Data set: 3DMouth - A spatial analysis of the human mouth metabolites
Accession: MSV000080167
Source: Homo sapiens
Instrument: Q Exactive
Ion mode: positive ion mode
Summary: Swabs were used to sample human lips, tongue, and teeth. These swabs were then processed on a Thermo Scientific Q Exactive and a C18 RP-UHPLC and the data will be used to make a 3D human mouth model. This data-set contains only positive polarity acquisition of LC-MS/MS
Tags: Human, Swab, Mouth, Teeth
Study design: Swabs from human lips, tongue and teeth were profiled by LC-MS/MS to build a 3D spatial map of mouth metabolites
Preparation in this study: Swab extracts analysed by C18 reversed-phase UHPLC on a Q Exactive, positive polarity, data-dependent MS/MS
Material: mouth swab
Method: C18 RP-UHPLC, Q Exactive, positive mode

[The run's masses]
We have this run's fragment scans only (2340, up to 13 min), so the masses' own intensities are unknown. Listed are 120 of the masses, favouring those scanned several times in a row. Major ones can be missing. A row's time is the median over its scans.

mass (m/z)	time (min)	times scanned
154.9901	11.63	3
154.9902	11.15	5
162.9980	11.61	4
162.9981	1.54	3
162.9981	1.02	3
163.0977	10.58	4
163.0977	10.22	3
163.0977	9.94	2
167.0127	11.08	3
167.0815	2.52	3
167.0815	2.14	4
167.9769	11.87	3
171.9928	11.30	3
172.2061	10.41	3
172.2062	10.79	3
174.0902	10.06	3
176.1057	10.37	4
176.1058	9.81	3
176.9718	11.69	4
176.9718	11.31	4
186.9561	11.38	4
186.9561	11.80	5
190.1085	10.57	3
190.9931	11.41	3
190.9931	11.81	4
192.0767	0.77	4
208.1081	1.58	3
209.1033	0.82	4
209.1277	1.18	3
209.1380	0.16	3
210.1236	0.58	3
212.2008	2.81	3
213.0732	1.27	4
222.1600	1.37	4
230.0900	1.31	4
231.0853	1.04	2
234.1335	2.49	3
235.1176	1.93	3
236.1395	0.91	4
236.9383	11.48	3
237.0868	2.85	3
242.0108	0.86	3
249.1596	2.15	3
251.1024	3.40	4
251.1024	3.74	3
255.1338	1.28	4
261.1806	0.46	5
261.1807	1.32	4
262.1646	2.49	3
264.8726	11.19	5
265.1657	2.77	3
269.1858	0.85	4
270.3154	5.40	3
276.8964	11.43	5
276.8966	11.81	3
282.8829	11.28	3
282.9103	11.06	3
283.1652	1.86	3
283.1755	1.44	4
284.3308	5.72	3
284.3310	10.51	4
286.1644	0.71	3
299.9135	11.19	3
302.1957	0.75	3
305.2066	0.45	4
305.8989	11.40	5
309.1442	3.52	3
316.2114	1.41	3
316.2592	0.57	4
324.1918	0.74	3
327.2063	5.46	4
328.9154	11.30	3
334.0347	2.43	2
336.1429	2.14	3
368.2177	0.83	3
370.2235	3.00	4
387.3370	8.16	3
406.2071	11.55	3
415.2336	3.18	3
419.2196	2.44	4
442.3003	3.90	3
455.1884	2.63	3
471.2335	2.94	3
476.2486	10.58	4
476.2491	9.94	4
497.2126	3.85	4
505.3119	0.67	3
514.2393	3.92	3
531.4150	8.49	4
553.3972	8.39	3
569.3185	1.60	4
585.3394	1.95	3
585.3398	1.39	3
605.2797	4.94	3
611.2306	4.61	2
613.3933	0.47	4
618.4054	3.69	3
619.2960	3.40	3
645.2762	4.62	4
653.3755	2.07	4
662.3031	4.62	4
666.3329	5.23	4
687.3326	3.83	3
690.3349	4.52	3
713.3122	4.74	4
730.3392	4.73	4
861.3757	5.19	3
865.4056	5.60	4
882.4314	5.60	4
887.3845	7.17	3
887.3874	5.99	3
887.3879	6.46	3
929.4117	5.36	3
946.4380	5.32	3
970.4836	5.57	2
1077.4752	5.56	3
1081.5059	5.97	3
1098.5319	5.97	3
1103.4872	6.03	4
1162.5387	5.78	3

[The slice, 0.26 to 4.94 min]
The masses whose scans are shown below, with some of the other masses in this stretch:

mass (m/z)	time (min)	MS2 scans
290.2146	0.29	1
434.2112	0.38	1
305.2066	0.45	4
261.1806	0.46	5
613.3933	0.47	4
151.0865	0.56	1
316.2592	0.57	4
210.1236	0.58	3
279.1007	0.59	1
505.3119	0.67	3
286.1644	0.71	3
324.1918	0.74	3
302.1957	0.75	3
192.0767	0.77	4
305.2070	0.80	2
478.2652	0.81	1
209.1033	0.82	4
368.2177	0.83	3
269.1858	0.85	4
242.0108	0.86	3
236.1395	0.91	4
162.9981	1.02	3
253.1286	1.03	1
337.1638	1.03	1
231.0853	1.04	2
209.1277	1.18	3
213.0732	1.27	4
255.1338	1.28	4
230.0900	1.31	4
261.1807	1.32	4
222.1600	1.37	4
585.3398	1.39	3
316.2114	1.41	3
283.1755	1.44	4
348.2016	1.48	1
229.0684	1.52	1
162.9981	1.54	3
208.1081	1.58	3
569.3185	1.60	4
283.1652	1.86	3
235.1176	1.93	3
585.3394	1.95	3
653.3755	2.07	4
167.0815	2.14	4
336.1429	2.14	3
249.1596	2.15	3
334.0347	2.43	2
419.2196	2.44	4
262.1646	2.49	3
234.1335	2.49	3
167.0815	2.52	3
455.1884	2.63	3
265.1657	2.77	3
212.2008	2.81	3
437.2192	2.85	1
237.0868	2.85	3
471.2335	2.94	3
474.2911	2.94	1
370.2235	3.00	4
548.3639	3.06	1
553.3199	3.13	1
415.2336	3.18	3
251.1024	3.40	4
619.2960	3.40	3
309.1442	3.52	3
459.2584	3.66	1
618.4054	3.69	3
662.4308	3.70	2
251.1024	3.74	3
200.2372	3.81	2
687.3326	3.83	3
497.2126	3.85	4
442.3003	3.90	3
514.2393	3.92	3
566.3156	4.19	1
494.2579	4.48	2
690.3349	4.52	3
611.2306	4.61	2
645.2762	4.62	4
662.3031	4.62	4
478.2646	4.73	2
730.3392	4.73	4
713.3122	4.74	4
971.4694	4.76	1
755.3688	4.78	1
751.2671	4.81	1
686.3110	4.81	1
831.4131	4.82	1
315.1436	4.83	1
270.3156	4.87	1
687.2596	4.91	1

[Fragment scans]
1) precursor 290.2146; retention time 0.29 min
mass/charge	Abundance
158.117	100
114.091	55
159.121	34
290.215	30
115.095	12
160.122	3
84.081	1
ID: Likely formula C14H28N2O4 ([M+H]+, ion C14H29N2O4+). The selected precursor is its M+1 isotope peak. Estimated probability 0.74.

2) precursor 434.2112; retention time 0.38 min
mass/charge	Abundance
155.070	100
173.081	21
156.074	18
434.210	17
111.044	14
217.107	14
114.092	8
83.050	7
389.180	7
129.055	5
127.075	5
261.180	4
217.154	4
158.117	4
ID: Likely formula C20H32O10 ([M+H]+, ion C20H33O10+). The selected precursor is its M+1 isotope peak. Estimated probability 0.83.

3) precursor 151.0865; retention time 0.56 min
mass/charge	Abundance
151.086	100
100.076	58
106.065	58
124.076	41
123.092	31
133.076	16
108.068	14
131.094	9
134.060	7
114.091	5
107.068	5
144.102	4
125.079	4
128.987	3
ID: Likely formula C8H10N2O ([M+H]+, ion C8H11N2O+). Estimated probability 0.98.
Peak assignments: 151.086: C8H11N2O+ (precursor) | 134.060: C8H8NO+ | 133.076: C8H9N2+ | 124.076: C7H10NO+ | 123.092: C7H11N2+ | 106.065: C7H8N+

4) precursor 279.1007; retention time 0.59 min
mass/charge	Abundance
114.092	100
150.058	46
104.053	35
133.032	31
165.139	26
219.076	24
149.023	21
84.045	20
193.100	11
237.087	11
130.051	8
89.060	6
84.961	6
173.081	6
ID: [M+H]+ of C10H18N2O5S; probably gamma-Glutamylmethionine, CSCCC(NC(=O)CCC(N)C(=O)O)C(=O)O or a near isomer. Estimated probability 0.88. Likely class: Carboxylic acids and derivatives.
Peak assignments: 193.100: C7H17N2O2S+ | 150.058: C5H12NO2S+ | 149.023: C8H5O3+ | 133.032: C5H9O2S+ | 130.051: C5H8NO3+ | 114.092: C6H12NO+ | 104.053: C4H10NS+ | 89.060: C4H9O2+ | 84.045: C4H6NO+
Ranked candidates for C10H18N2O5S [M+H]+: 28% gamma-Glutamylmethionine, CSCCC(NC(=O)CCC(N)C(=O)O)C(=O)O | 72% none of these

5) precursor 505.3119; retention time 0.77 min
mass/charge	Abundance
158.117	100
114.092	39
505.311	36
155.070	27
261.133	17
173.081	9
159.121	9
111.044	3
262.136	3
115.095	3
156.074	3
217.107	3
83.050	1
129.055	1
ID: Tentative composition C24H45N2O9+. Estimated probability 0.50.
Peak assignments: 505.311: C24H45N2O9+ (precursor) | 261.133: C12H21O6+ | 158.117: C8H16NO2+ | 114.092: C6H12NO+

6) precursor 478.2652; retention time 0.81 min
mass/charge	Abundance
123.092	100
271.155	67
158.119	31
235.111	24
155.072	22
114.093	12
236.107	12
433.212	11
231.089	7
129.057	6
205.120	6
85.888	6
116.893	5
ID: Low-mass fragments fit 158.119 C8H16NO2+, 123.092 C7H11N2+, 114.093 C6H12NO+. No formula scored well. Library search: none.

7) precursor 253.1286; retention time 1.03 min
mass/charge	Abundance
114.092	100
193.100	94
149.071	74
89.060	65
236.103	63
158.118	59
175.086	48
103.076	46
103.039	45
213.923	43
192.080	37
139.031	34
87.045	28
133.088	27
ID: Mass differences fit NH3 to 236.103. Low-mass fragments fit 103.039 C4H7O3+, 89.060 C4H9O2+, 87.045 C4H7O2+. Commonly read as 89.060 (polyethylene glycol unit), though other structures fit. No formula scored well. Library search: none.

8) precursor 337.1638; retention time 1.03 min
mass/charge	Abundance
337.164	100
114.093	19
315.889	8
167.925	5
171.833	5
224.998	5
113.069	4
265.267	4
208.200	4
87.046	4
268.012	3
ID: Low-mass fragments fit 114.093 C6H12NO+, 87.046 C4H7O2+. No formula scored well. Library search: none.

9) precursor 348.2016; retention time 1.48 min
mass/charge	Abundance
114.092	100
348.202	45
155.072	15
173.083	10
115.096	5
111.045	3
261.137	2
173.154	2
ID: Tentative formulas, best first: C16H30NO7+ 0.55. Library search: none.

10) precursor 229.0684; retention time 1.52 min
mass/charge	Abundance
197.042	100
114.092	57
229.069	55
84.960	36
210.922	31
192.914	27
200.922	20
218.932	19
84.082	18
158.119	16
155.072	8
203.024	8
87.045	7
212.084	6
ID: Mass differences fit CH4O to 197.042. Low-mass fragments fit 87.045 C4H7O2+. No formula scored well. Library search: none.

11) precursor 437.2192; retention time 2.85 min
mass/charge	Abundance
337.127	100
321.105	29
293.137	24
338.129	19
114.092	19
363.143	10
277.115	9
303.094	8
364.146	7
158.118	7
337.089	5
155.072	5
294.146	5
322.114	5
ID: Likely formula C22H30N4O4 ([M+Na]+, ion C22H30N4NaO4+). Estimated probability 0.72.
Peak assignments: 363.143: C18H20N4NaO3+ | 337.127: C16H18N4NaO3+ | 293.137: C15H18N4NaO+ | 277.115: C12H18N2NaO4+ | 158.118: C8H16NO2+ | 114.092: C6H12NO+

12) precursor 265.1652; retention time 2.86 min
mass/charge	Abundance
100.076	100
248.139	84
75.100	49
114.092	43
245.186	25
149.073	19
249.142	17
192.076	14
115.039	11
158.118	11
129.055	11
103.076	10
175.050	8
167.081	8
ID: Mass differences fit NH3 to 248.139. No formula scored well. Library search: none.

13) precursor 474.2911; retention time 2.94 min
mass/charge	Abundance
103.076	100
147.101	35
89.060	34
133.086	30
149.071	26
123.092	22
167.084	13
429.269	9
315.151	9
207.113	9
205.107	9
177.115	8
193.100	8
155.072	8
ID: Tentative composition C20H44NO11+. Estimated probability 0.51.
Peak assignments: 429.269: C19H41O10+ | 205.107: C9H17O5+ | 193.100: C15H13+ | 147.101: C7H15O3+ | 133.086: C6H13O3+ | 103.076: C5H11O2+ | 89.060: C4H9O2+

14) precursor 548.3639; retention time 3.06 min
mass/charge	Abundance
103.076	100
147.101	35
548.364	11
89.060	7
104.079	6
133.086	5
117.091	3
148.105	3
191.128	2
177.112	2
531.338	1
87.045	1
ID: [M+NH4]+ of C24H50O12; best candidate, uncertain: COCCOCCOCCOCCOCCOCCOCCOCCOCCOCCOCCOC. Estimated probability 0.56. Likely class: Organooxygen compounds.
Peak assignments: 548.364: C24H54NO12+ (precursor) | 147.101: C7H15O3+ | 133.086: C6H13O3+ | 103.076: C5H11O2+ | 89.060: C4H9O2+
Ranked candidates for C24H50O12 [M+NH4]+: 56% COCCOCCOCCOCCOCCOCCOCCOCCOCCOCCOCCOC | 44% none of these

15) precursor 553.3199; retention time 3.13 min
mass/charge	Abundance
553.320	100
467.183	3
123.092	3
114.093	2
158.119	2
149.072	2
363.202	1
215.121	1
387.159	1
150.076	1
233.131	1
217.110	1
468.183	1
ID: Elutes with scan 14, and together they fit one molecule, C24H50O12, as [M+NH4]+ there and [M+Na]+ here. So this ion is probably C24H50NaO12+.

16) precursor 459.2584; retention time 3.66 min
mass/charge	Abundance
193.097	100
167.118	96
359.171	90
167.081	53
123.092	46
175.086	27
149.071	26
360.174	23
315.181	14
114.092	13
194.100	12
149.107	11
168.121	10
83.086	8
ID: Low-mass fragments fit 83.086 C6H11+. No formula scored well. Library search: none.

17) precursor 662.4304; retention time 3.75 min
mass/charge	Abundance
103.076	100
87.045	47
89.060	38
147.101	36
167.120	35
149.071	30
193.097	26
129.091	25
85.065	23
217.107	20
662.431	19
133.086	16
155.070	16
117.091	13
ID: Tentative composition C30H64NO14+. This ion alone may not settle the call. Estimated probability 0.63.
Peak assignments: 662.431: C30H64NO14+ (precursor) | 217.107: C10H17O5+ | 147.101: C7H15O3+ | 133.086: C6H13O3+ | 129.091: C7H13O2+ | 117.091: C6H13O2+ | 103.076: C5H11O2+ | 89.060: C4H9O2+ | 87.045: C4H7O2+ | 85.065: C5H9O+

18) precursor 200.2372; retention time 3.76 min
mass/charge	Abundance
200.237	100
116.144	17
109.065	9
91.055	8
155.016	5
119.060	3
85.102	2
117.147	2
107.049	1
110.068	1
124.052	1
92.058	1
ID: Ion formula C13H30N+; adduct and structure open. Possibly formed in the source.

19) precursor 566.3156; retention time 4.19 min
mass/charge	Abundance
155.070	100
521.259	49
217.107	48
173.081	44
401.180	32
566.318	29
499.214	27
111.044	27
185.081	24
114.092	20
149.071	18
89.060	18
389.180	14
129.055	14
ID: Mass differences fit C2H7N to 521.259. Low-mass fragments fit 89.060 C4H9O2+. Commonly read as 89.060 (polyethylene glycol unit), though other structures fit. No formula scored well. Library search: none.

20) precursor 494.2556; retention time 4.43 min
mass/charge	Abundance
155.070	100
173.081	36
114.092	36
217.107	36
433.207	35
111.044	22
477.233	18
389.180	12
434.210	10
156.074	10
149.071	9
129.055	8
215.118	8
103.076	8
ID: Tentative composition C22H40NO11+. Estimated probability 0.69.
Peak assignments: 477.233: C22H37O11+ | 433.207: C20H33O10+ | 389.180: C18H29O9+ | 217.107: C10H17O5+ | 129.055: C6H9O3+ | 111.044: C6H7O2+ | 103.076: C5H11O2+

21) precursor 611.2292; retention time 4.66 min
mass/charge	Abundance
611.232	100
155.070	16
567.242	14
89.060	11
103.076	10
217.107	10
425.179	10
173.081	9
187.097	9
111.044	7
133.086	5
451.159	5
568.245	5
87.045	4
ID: Mass differences fit CO2 to 567.242. Low-mass fragments fit 89.060 C4H9O2+, 87.045 C4H7O2+. Commonly read as 89.060 (polyethylene glycol unit), though other structures fit. Tentative formulas, best first: C24H39N2O16+ 0.12. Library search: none.

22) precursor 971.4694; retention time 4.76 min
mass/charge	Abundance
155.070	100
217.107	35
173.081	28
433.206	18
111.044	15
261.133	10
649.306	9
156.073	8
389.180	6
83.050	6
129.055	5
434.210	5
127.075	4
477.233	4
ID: Tentative composition C44H75O23+. This ion alone may not settle the call. Estimated probability 0.85.
Peak assignments: 649.306: C30H49O15+ | 433.206: C20H33O10+ | 389.180: C18H29O9+ | 261.133: C12H21O6+ | 217.107: C10H17O5+ | 129.055: C6H9O3+ | 127.075: C7H11O2+ | 111.044: C6H7O2+ | 83.050: C5H7O+

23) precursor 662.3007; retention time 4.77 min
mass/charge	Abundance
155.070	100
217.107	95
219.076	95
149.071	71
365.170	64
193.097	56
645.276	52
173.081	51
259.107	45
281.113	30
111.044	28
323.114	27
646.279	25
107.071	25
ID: Tentative composition C31H44N5O11+. Estimated probability 0.63.
Peak assignments: 645.276: C31H41N4O11+ | 219.076: C11H11N2O3+ | 217.107: C10H17O5+ | 193.097: C10H13N2O2+ | 149.071: C8H9N2O+ | 111.044: C6H7O2+ | 107.071: C4H11O3+

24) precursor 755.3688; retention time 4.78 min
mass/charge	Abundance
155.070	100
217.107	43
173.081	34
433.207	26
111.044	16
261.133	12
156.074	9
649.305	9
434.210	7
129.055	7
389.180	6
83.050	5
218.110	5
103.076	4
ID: Likely formula C34H58O18 ([M+H]+, ion C34H59O18+). Estimated probability 0.72.
Peak assignments: 649.305: C30H49O15+ | 433.207: C20H33O10+ | 389.180: C18H29O9+ | 261.133: C12H21O6+ | 217.107: C10H17O5+ | 129.055: C6H9O3+ | 111.044: C6H7O2+ | 103.076: C5H11O2+ | 83.050: C5H7O+

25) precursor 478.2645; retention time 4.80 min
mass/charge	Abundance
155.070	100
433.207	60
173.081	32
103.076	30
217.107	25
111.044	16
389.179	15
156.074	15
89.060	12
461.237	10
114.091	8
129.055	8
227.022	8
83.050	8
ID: Likely formula C22H36O10 ([M+NH4]+, ion C22H40NO10+). This scan alone may not settle the call. Estimated probability 0.79.
Peak assignments: 461.237: C22H37O10+ | 433.207: C20H33O10+ | 389.179: C18H29O9+ | 217.107: C10H17O5+ | 129.055: C6H9O3+ | 111.044: C6H7O2+ | 103.076: C5H11O2+ | 89.060: C4H9O2+ | 83.050: C5H7O+

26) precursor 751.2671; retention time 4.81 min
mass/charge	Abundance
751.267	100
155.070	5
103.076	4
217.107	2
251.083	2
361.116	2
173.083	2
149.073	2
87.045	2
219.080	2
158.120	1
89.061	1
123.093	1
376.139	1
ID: Low-mass fragments fit 123.093 C7H11N2+, 89.061 C4H9O2+, 87.045 C4H7O2+. Commonly read as 89.061 (polyethylene glycol unit), though other structures fit. No formula scored well. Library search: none.

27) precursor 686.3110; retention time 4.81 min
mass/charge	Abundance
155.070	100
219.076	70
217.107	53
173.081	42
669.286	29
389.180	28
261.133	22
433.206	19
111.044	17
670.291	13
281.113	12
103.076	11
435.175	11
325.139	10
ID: Mass differences fit NH3 to 669.286. No formula scored well. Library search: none.

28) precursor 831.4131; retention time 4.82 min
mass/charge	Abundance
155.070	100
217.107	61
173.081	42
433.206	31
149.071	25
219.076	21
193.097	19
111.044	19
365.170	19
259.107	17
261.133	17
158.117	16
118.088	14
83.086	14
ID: Low-mass fragments fit 118.088 C5H12NO2+, 83.086 C6H11+. No formula scored well. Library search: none.

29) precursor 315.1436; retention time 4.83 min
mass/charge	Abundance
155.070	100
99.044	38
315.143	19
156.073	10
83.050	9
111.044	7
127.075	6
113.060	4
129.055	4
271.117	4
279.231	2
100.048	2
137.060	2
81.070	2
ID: Tentative formulas, best first: C15H23O7+ 0.27. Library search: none.

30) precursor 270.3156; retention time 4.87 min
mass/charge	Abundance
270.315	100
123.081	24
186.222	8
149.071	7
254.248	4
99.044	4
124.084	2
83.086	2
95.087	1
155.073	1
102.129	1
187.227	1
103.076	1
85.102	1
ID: Tentative composition C18H40N+.

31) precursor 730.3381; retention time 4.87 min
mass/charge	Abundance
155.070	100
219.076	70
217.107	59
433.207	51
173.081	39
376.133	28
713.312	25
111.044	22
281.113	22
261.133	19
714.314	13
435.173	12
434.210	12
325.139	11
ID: Mass differences fit NH3 to 713.312. No formula scored well. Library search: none.

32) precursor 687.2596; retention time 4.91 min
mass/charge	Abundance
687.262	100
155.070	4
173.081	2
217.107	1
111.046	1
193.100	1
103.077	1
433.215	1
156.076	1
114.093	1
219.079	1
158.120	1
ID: Tentative composition C30H48KO15+. This ion alone may not settle the call. Estimated probability 0.65.
Peak assignments: 687.262: C30H48KO15+ (precursor) | 219.079: C11H16KO2+ | 217.107: C10H17O5+ | 193.100: C10H18KO+ | 111.046: C6H7O2+ | 103.077: C5H11O2+

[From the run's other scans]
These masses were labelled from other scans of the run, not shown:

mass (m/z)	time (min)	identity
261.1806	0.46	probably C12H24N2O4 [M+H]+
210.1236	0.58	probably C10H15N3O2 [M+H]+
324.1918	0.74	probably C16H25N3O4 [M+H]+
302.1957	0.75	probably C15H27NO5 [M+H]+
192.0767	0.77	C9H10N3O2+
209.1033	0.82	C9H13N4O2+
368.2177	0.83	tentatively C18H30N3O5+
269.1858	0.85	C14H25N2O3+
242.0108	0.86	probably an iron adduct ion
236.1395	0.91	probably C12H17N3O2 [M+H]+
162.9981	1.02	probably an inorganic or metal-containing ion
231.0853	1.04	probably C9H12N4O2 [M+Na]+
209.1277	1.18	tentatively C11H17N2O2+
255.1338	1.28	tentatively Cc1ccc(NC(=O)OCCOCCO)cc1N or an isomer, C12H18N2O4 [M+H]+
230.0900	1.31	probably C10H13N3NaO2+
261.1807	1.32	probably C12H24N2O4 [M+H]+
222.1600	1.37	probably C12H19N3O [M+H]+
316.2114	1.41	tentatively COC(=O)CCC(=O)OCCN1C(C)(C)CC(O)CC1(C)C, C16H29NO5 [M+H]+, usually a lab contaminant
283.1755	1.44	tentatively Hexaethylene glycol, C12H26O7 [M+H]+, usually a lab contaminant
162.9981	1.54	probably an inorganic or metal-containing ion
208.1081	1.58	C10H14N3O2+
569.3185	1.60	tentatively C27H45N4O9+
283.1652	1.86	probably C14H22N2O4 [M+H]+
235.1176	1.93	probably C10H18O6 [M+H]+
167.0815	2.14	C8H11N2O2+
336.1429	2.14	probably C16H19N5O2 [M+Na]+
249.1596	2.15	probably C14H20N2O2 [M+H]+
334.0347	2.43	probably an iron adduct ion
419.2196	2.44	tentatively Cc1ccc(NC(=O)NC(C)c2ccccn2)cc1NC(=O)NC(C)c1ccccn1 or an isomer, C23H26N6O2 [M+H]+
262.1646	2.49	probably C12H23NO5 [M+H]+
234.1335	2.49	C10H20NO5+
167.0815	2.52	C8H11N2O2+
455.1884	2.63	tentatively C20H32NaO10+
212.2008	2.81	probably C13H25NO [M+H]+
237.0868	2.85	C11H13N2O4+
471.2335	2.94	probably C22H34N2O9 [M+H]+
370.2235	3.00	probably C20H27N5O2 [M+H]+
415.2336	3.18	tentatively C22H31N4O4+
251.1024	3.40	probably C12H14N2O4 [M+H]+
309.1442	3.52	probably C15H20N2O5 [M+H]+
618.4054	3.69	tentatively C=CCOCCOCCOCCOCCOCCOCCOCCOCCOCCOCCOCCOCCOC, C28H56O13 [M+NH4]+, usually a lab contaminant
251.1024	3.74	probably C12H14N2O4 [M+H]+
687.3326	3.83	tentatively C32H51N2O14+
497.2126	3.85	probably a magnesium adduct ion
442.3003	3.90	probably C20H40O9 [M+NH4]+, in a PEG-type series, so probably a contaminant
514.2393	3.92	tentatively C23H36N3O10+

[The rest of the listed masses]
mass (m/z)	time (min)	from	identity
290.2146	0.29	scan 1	perhaps an isotope peak of C14H29N2O4+
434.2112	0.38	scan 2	perhaps an isotope peak of C20H33O10+
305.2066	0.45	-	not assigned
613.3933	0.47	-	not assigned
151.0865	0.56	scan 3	probably C8H10N2O [M+H]+
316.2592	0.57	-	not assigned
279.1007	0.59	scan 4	likely gamma-Glutamylmethionine or an isomer, C10H18N2O5S [M+H]+
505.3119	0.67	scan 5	tentatively C24H45N2O9+
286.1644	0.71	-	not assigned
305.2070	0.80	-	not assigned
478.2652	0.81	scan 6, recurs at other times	not assigned (perhaps background, or a peak's tail)
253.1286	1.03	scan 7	not assigned
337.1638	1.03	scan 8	not assigned
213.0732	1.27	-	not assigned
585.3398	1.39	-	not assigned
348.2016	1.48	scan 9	not assigned
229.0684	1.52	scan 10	not assigned
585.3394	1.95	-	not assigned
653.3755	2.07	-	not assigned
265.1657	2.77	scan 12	not assigned
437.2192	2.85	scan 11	probably C22H30N4O4 [M+Na]+
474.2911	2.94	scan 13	tentatively C20H44NO11+
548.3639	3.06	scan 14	tentatively COCCOCCOCCOCCOCCOCCOCCOCCOCCOCCOCCOC, C24H50O12 [M+NH4]+, usually a lab contaminant
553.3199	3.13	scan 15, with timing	probably [M+Na]+ of the molecule that gives 548.3639 (tentatively COCCOCCOCCOCCOCCOCCOCCOCCOCCOCCOCCOC), usually a lab contaminant
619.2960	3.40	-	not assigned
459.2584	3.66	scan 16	not assigned
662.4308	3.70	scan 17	tentatively C30H64NO14+, in a PEG-type series, so probably a contaminant
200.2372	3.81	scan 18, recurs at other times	probably C13H30N+ (perhaps background, or a peak's tail)
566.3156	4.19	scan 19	not assigned
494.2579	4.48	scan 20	tentatively C22H40NO11+
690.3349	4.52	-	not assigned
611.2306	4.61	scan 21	not assigned
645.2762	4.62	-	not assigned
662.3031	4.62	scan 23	tentatively C31H44N5O11+
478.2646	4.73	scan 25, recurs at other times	probably C22H36O10 [M+NH4]+ (perhaps background, or a peak's tail)
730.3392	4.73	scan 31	not assigned
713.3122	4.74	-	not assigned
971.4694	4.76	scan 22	tentatively C44H75O23+
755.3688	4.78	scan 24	probably C34H58O18 [M+H]+
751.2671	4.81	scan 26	not assigned
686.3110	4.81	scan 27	not assigned
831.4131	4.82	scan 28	not assigned
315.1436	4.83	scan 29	not assigned
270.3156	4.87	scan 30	tentatively C18H40N+
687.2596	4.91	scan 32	tentatively C30H48KO15+

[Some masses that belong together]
- At 3.06 min, 2 masses probably come from one molecule, tentatively COCCOCCOCCOCCOCCOCCOCCOCCOCCOCCOCCOC (C24H50O12), usually a lab contaminant: 548.3639 [M+NH4]+ and 553.3199 [M+Na]+.